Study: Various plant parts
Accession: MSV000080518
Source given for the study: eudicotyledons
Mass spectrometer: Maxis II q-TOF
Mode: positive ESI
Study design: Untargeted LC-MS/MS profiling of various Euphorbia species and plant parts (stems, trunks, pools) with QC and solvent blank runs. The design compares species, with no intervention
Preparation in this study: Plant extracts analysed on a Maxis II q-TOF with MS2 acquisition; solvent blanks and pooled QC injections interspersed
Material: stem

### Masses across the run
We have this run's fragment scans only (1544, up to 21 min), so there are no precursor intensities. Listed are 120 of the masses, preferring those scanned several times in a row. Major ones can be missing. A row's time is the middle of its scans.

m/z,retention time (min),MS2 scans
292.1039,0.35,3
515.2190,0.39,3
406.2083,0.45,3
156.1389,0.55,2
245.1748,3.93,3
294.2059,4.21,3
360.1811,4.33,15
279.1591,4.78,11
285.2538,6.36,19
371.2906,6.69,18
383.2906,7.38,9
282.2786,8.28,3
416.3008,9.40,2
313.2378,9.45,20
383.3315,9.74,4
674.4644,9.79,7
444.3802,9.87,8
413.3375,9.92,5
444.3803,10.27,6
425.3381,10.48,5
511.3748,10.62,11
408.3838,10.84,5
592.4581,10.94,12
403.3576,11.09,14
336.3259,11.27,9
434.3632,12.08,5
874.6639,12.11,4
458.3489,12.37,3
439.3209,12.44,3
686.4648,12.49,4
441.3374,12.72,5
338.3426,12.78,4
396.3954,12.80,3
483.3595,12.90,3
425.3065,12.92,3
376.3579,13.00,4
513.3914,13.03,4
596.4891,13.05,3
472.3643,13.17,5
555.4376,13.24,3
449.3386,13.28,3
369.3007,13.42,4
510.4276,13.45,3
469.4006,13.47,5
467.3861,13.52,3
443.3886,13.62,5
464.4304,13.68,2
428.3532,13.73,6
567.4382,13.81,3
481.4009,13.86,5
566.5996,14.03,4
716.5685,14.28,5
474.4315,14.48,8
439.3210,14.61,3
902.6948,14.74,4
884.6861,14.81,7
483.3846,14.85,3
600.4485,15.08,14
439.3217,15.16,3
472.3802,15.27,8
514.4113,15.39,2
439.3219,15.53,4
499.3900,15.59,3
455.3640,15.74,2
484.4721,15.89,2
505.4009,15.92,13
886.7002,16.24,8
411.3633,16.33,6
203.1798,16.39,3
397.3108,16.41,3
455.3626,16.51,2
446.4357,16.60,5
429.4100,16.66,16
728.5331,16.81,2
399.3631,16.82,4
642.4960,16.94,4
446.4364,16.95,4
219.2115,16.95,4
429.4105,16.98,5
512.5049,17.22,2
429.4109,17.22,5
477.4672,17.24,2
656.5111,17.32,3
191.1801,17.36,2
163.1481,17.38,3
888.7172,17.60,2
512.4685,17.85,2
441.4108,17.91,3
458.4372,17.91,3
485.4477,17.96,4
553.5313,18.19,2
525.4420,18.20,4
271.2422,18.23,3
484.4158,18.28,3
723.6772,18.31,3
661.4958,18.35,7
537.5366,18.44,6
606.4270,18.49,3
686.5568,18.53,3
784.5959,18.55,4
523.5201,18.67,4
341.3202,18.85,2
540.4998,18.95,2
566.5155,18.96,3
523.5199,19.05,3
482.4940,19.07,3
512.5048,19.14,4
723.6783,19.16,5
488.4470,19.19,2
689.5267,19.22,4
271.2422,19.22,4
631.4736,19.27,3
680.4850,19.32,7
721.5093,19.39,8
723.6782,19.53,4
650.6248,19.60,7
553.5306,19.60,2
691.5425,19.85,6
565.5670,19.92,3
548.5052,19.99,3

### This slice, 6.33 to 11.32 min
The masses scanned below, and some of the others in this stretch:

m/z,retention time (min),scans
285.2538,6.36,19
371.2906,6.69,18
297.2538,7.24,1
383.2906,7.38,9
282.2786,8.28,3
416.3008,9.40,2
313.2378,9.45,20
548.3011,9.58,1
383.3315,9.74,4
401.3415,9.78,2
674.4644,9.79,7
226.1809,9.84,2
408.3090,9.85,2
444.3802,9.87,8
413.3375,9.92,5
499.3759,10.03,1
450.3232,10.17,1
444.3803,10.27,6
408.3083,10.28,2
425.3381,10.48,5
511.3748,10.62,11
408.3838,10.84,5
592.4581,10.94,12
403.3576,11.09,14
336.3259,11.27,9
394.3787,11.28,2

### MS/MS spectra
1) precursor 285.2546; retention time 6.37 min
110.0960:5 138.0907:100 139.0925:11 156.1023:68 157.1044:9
C16H33N2O2+; most likely C16H29NO2 as [M+NH4]+. No structure assigned. This scan alone may not settle the call.
Chance of each structure for C16H29NO2 [M+NH4]+: CCCCCCCCOC(=O)CCCCCCC#N (in silico): 0.14; CCCCC(CC)COC(=O)CCCCCCC#N (in silico): 0.04; not listed: 0.82
Assigned peaks: m/z 156.1023 C8H14NO2+ loss of C8H19N; m/z 138.0907 C8H12NO+; m/z 110.0960 C7H12N+ loss of C9H21NO2

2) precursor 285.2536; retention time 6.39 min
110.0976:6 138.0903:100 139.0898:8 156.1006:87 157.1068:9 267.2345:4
C16H33N2O2+; most likely C16H29NO2 as [M+NH4]+. No structure assigned. This scan alone may not settle the call.
Chance of each structure for C16H29NO2 [M+NH4]+: CCCCCCCCOC(=O)CCCCCCC#N (in silico): 0.12; CCCCC(CC)COC(=O)CCCCCCC#N (in silico): 0.04; not listed: 0.84
Assigned peaks: m/z 156.1006 C8H14NO2+ loss of C8H19N; m/z 138.0903 C8H12NO+

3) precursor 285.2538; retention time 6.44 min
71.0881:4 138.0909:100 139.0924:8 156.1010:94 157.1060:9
C16H33N2O2+; most likely C16H29NO2 as [M+NH4]+. No structure assigned. This scan alone may not settle the call.
Assigned peaks: m/z 156.1010 C8H14NO2+ loss of C8H19N; m/z 138.0909 C8H12NO+

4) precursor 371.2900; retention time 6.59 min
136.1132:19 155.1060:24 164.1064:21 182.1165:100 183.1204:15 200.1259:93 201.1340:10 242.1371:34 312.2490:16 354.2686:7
C20H39N2O4+; most likely C20H35NO4 as [M+NH4]+. No structure assigned. This scan alone may not settle the call.
Assigned peaks: m/z 242.1371 C12H20NO4+ loss of C8H19N; m/z 182.1165 C10H16NO2+ loss of C10H23NO2; m/z 164.1064 C10H14NO+; m/z 155.1060 C9H15O2+

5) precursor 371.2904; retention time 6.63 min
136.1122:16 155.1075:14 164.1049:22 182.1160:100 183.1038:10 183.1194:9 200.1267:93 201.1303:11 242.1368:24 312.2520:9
C20H39N2O4+; most likely C20H35NO4 as [M+NH4]+. No structure assigned.
Assigned peaks: m/z 312.2520 C18H34NO3+ loss of C2H5NO; m/z 242.1368 C12H20NO4+ loss of C8H19N; m/z 200.1267 C10H18NO3+ loss of C10H21NO; m/z 183.1038 C13H13N+•; m/z 155.1075 C9H15O2+; m/z 136.1122 C9H14N+

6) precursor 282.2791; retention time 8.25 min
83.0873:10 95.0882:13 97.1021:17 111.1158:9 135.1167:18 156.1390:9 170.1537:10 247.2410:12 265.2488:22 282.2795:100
The ion is C18H36NO+. This scan alone may not settle the call.

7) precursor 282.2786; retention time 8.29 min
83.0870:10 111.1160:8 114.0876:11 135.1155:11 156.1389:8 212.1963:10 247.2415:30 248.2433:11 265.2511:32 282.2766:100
Likely the lipid FA 18:1 amide (C18H35NO, [M+H]+).

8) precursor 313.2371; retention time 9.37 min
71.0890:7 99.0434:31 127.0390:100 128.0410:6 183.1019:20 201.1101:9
C18H33O4+; most likely C18H32O4 as [M+H]+. No structure assigned. This scan alone may not settle the call.
Assigned peaks: m/z 183.1019 C10H15O3+ loss of C8H18O; m/z 127.0390 C6H7O3+ loss of C12H26O; m/z 99.0434 C5H7O2+

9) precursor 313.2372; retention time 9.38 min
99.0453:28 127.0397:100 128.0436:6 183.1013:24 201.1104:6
C18H33O4+; most likely C18H32O4 as [M+H]+. No structure assigned. This scan alone may not settle the call.
Assigned peaks: m/z 183.1013 C10H15O3+ loss of C8H18O; m/z 127.0397 C6H7O3+ loss of C12H26O

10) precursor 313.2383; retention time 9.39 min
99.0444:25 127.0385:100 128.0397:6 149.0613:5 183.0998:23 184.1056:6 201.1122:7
C18H33O4+; most likely C18H32O4 as [M+H]+. No structure assigned. This scan alone may not settle the call.
Assigned peaks: m/z 201.1122 C10H17O4+ loss of C8H16; m/z 127.0385 C6H7O3+ loss of C12H26O; m/z 99.0444 C5H7O2+

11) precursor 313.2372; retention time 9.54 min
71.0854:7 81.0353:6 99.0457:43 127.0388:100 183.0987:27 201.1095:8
C18H33O4+; most likely C18H32O4 as [M+H]+. No structure assigned. This scan alone may not settle the call.
Assigned peaks: m/z 127.0388 C6H7O3+ loss of C12H26O; m/z 71.0854 C5H11+

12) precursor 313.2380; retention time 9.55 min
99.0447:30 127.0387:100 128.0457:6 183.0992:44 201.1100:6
C18H33O4+; most likely C18H32O4 as [M+H]+. No structure assigned. This scan alone may not settle the call.
Assigned peaks: m/z 127.0387 C6H7O3+ loss of C12H26O; m/z 99.0447 C5H7O2+

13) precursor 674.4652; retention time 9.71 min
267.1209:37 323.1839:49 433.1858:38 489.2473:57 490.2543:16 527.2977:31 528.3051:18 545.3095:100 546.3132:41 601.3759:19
[M+NH4]+ of C39H60O8; a weak lead is CC(C)(C)c1cc(CCC(=O)OCC(CO)(CO)COC(=O)CCc2cc(C(C)(C)C)c(O)c(C(C)(C)C)c2)cc(C(C)(C)C)c1O or something close to it.
Chance of each structure for C39H60O8 [M+NH4]+: CC(C)(C)c1cc(CCC(=O)OCC(CO)(CO)COC(=O)CCc2cc(C(C)(C)C)c(O)c(C(C)(C)C)c2)cc(C(C)(C)C)c1O: 0.43; not listed: 0.57
Assigned peaks: m/z 601.3759 C35H53O8+ loss of C4H11N; m/z 545.3095 C31H45O8+ loss of C8H19N; m/z 528.3051 C31H44O7+•; m/z 490.2543 C27H38O8+•; m/z 489.2473 C27H37O8+ loss of C12H27N; m/z 433.1858 C23H29O8+; m/z 323.1839 C18H27O5+; m/z 267.1209 C14H19O5+

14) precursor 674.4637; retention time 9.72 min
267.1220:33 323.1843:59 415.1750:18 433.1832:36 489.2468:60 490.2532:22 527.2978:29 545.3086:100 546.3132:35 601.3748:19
[M+NH4]+ of C39H60O8; a weak lead is CC(C)(C)c1cc(CCC(=O)OCC(CO)(CO)COC(=O)CCc2cc(C(C)(C)C)c(O)c(C(C)(C)C)c2)cc(C(C)(C)C)c1O or something close to it.
Chance of each structure for C39H60O8 [M+NH4]+: CC(C)(C)c1cc(CCC(=O)OCC(CO)(CO)COC(=O)CCc2cc(C(C)(C)C)c(O)c(C(C)(C)C)c2)cc(C(C)(C)C)c1O: 0.43; not listed: 0.57
Assigned peaks: m/z 601.3748 C35H53O8+ loss of C4H11N; m/z 545.3086 C31H45O8+ loss of C8H19N; m/z 490.2532 C27H38O8+•; m/z 489.2468 C27H37O8+ loss of C12H27N; m/z 433.1832 C23H29O8+; m/z 323.1843 C18H27O5+; m/z 267.1220 C14H19O5+

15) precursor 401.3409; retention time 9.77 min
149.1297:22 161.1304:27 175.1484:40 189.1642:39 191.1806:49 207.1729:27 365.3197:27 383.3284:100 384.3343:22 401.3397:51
C27H45O2+; most likely C27H44O2 as [M+H]+. No structure assigned.
Chance of each structure for C27H44O2 [M+H]+: CC1(C)C(O)CCC2(C)C1CCC1(C)C2CCC2C1(C)CCC1(C)CCC3OC321: 0.10; CC12CCC(=O)C1C1CCC3C4(C)CCC(O)C(C)(C)C4CCC3(C)C1(C)CC2: 0.09; not listed: 0.81
Assigned peaks: m/z 401.3397 C27H45O2+ precursor; m/z 383.3284 C27H43O+ loss of H2O; m/z 365.3197 C27H41+ loss of 2 H2O; m/z 207.1729 C14H23O+ loss of C13H22O; m/z 191.1806 C14H23+; m/z 189.1642 C14H21+; m/z 175.1484 C13H19+

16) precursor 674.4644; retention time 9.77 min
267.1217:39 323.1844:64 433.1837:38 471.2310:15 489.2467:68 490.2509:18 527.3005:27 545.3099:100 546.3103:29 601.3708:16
[M+NH4]+ of C39H60O8; a weak lead is CC(C)(C)c1cc(CCC(=O)OCC(CO)(CO)COC(=O)CCc2cc(C(C)(C)C)c(O)c(C(C)(C)C)c2)cc(C(C)(C)C)c1O or something close to it.
Chance of each structure for C39H60O8 [M+NH4]+: CC(C)(C)c1cc(CCC(=O)OCC(CO)(CO)COC(=O)CCc2cc(C(C)(C)C)c(O)c(C(C)(C)C)c2)cc(C(C)(C)C)c1O: 0.43; not listed: 0.57
Assigned peaks: m/z 601.3708 C35H53O8+ loss of C4H11N; m/z 545.3099 C31H45O8+ loss of C8H19N; m/z 489.2467 C27H37O8+ loss of C12H27N; m/z 433.1837 C23H29O8+; m/z 323.1844 C18H27O5+; m/z 267.1217 C14H19O5+

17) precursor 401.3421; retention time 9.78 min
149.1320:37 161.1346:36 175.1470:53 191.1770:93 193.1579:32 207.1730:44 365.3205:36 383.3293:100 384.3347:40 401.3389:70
C27H45O2+; most likely C27H44O2 as [M+H]+. No structure assigned.
Chance of each structure for C27H44O2 [M+H]+: CC1(C)C(O)CCC2(C)C1CCC1(C)C2CCC2C1(C)CCC1(C)CCC3OC321: 0.10; CC12CCC(=O)C1C1CCC3C4(C)CCC(O)C(C)(C)C4CCC3(C)C1(C)CC2: 0.09; not listed: 0.81
Assigned peaks: m/z 401.3389 C27H45O2+ precursor; m/z 383.3293 C27H43O+ loss of H2O; m/z 365.3205 C27H41+ loss of 2 H2O; m/z 207.1730 C14H23O+ loss of C13H22O; m/z 193.1579 C13H21O+; m/z 175.1470 C13H19+

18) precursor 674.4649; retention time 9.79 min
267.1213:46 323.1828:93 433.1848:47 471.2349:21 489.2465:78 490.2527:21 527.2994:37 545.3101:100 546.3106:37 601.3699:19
[M+NH4]+ of C39H60O8; a weak lead is CC(C)(C)c1cc(CCC(=O)OCC(CO)(CO)COC(=O)CCc2cc(C(C)(C)C)c(O)c(C(C)(C)C)c2)cc(C(C)(C)C)c1O or something close to it.
Chance of each structure for C39H60O8 [M+NH4]+: CC(C)(C)c1cc(CCC(=O)OCC(CO)(CO)COC(=O)CCc2cc(C(C)(C)C)c(O)c(C(C)(C)C)c2)cc(C(C)(C)C)c1O: 0.43; not listed: 0.57
Assigned peaks: m/z 601.3699 C35H53O8+ loss of C4H11N; m/z 545.3101 C31H45O8+ loss of C8H19N; m/z 489.2465 C27H37O8+ loss of C12H27N; m/z 433.1848 C23H29O8+; m/z 323.1828 C18H27O5+; m/z 267.1213 C14H19O5+

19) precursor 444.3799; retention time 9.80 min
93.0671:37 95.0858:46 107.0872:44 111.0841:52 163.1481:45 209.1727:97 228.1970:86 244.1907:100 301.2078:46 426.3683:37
Neutral losses: H2O to 426.3683. Fragments with one fitting formula: 95.0858 C7H11+.

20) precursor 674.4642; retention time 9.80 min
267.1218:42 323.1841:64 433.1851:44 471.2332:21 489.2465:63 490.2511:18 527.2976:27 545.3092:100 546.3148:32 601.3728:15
[M+NH4]+ of C39H60O8; a weak lead is CC(C)(C)c1cc(CCC(=O)OCC(CO)(CO)COC(=O)CCc2cc(C(C)(C)C)c(O)c(C(C)(C)C)c2)cc(C(C)(C)C)c1O or something close to it. Class: Benzene and substituted derivatives.
Chance of each structure for C39H60O8 [M+NH4]+: CC(C)(C)c1cc(CCC(=O)OCC(CO)(CO)COC(=O)CCc2cc(C(C)(C)C)c(O)c(C(C)(C)C)c2)cc(C(C)(C)C)c1O: 0.43; not listed: 0.57
Assigned peaks: m/z 601.3728 C35H53O8+ loss of C4H11N; m/z 545.3092 C31H45O8+ loss of C8H19N; m/z 489.2465 C27H37O8+ loss of C12H27N; m/z 433.1851 C23H29O8+; m/z 323.1841 C18H27O5+; m/z 267.1218 C14H19O5+

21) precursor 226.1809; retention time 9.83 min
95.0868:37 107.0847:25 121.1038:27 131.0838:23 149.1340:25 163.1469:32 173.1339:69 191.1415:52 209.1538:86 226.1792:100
The ion is C13H24NO2+. This scan alone may not settle the call.

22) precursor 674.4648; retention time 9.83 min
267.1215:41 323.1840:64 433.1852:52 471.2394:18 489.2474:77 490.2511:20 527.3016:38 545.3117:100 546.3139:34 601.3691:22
[M+NH4]+ of C39H60O8; a weak lead is CC(C)(C)c1cc(CCC(=O)OCC(CO)(CO)COC(=O)CCc2cc(C(C)(C)C)c(O)c(C(C)(C)C)c2)cc(C(C)(C)C)c1O or something close to it.
Chance of each structure for C39H60O8 [M+NH4]+: CC(C)(C)c1cc(CCC(=O)OCC(CO)(CO)COC(=O)CCc2cc(C(C)(C)C)c(O)c(C(C)(C)C)c2)cc(C(C)(C)C)c1O: 0.43; not listed: 0.57
Assigned peaks: m/z 601.3691 C35H53O8+ loss of C4H11N; m/z 545.3117 C31H45O8+ loss of C8H19N; m/z 489.2474 C27H37O8+ loss of C12H27N; m/z 433.1852 C23H29O8+; m/z 323.1840 C18H27O5+; m/z 267.1215 C14H19O5+

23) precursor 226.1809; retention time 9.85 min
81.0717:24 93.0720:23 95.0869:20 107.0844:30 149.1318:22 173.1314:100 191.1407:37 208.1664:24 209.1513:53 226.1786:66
The ion is C13H24NO2+. This scan alone may not settle the call.

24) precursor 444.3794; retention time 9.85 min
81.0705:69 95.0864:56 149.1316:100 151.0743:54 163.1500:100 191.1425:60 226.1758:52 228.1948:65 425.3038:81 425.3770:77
Fragments with one fitting formula: 95.0864 C7H11+, 81.0705 C6H9+.

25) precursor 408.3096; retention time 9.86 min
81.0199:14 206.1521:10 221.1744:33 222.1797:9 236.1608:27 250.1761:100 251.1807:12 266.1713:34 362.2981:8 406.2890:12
Ion formula probably C22H43NNaO4+. Another ion of the same compound would help confirm this.
Assigned peaks: m/z 266.1713 C13H25NNaO3+ loss of C9H18O; m/z 250.1761 C13H25NNaO2+ loss of C9H18O2; m/z 236.1608 C12H23NNaO2+ loss of C10H20O2; m/z 221.1744 C11H25O4+ loss of C11H18NNa; m/z 206.1521 C11H21NNaO+; m/z 81.0199 C4H3NO+•

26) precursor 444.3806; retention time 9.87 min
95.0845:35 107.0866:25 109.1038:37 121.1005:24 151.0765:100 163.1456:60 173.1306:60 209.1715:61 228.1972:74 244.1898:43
Ion formula probably C29H50NO2+. This scan alone may not settle the call.

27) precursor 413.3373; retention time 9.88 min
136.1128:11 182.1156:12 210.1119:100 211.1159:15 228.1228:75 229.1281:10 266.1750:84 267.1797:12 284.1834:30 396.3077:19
C23H45N2O4+; most likely C23H41NO4 as [M+NH4]+. No structure assigned.
Assigned peaks: m/z 396.3077 C23H42NO4+ loss of NH3; m/z 284.1834 C15H26NO4+ loss of C8H19N; m/z 228.1228 C11H18NO4+ loss of C12H27N; m/z 210.1119 C11H16NO3+; m/z 136.1128 C9H14N+

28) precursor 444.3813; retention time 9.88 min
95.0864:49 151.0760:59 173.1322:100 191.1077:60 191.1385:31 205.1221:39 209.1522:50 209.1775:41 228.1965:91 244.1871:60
Ion formula probably C29H50NO2+. This scan alone may not settle the call.
Assigned peaks: m/z 228.1965 C13H26NO2+; m/z 209.1522 C13H21O2+; m/z 205.1221 C13H17O2+; m/z 191.1077 C12H15O2+; m/z 173.1322 C13H17+; m/z 151.0760 C9H11O2+; m/z 95.0864 C7H11+

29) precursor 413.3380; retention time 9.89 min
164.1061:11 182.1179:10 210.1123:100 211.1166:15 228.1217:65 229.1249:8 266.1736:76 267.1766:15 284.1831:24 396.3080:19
C23H45N2O4+; most likely C23H41NO4 as [M+NH4]+. No structure assigned.
Assigned peaks: m/z 396.3080 C23H42NO4+ loss of NH3; m/z 228.1217 C11H18NO4+ loss of C12H27N; m/z 210.1123 C11H16NO3+; m/z 182.1179 C10H16NO2+; m/z 164.1061 C10H14NO+

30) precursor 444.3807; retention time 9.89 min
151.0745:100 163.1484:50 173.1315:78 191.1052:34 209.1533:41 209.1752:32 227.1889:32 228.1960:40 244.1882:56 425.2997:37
No confident match or formula.

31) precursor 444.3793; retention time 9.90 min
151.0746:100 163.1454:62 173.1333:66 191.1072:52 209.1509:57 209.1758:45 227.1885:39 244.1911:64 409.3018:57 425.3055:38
Ranked ion formulas (unconfirmed): C24H50N3O4+ 0.13. Fragments with one fitting formula: 173.1333 C13H17+.

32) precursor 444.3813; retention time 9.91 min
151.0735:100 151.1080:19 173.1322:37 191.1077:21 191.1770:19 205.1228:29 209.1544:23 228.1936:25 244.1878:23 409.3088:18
Ion formula probably C29H50NO2+. This scan alone may not settle the call. Much of the strong signal is not assigned to this ion.

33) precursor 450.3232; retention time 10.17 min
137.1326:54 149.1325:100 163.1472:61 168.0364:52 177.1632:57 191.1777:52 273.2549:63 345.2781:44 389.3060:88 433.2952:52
Neutral losses: NH3 to 433.2952. Fragments with one fitting formula: 137.1326 C10H17+.

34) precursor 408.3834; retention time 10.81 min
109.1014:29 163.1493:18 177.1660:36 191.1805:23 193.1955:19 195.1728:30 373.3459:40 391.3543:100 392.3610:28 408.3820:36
C26H50NO2+; most likely C26H46O2 as [M+NH4]+. No structure assigned.
Assigned peaks: m/z 408.3820 C26H50NO2+ precursor; m/z 391.3543 C26H47O2+ loss of NH3; m/z 373.3459 C26H45O+ loss of H2O + NH3; m/z 195.1728 C13H23O+; m/z 193.1955 C14H25+; m/z 191.1805 C14H23+; m/z 109.1014 C8H13+

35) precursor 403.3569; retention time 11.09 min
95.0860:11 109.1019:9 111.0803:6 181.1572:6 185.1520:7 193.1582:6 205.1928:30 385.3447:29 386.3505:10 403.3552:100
Neutral losses: H2O to 385.3447. Fragments with one fitting formula: 109.1019 C8H13+, 95.0860 C7H11+.

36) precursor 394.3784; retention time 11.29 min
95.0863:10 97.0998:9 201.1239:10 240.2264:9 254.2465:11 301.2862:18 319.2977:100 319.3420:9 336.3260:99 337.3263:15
Ranked ion formulas (unconfirmed): C24H48N3O+ 0.24. Fragments with one fitting formula: 95.0863 C7H11+.

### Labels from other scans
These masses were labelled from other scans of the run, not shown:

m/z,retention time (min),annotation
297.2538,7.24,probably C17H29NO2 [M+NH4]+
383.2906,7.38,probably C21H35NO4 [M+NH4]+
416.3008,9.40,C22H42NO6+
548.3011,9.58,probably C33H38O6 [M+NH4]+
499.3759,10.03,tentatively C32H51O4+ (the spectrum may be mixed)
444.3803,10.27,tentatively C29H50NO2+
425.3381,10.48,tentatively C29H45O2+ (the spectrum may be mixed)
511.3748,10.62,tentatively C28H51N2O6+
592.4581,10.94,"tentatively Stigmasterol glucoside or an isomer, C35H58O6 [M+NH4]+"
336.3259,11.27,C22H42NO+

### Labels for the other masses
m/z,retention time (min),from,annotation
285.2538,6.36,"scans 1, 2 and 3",probably C16H29NO2 [M+NH4]+
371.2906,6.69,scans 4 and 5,probably C20H35NO4 [M+NH4]+
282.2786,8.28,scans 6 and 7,"likely FA 18:1 amide, C18H35NO [M+H]+, usually a lab contaminant"
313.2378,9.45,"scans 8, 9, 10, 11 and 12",probably C18H32O4 [M+H]+
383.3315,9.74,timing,probably [M+H-H2O]+ of the molecule that gives 401.3415 (C27H44O2)
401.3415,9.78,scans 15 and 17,probably C27H44O2 [M+H]+
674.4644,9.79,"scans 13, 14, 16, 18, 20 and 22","tentatively CC(C)(C)c1cc(CCC(=O)OCC(CO)(CO)COC(=O)CCc2cc(C(C)(C)C)c(O)c(C(C)(C)C)c2)cc(C(C)(C)C)c1O or an isomer, C39H60O8 [M+NH4]+, usually a lab contaminant"
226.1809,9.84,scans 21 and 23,probably C13H24NO2+
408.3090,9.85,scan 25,tentatively C22H43NNaO4+
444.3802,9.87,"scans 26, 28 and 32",tentatively C29H50NO2+
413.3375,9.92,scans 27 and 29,probably C23H41NO4 [M+NH4]+
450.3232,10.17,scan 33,unassigned
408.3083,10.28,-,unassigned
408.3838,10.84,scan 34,probably C26H46O2 [M+NH4]+
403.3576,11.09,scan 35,unassigned
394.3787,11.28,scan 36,unassigned

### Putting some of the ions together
- At 9.78 min, 2 masses probably come from one molecule, C27H44O2: 401.3415 [M+H]+ and 383.3315 [M+H-H2O]+.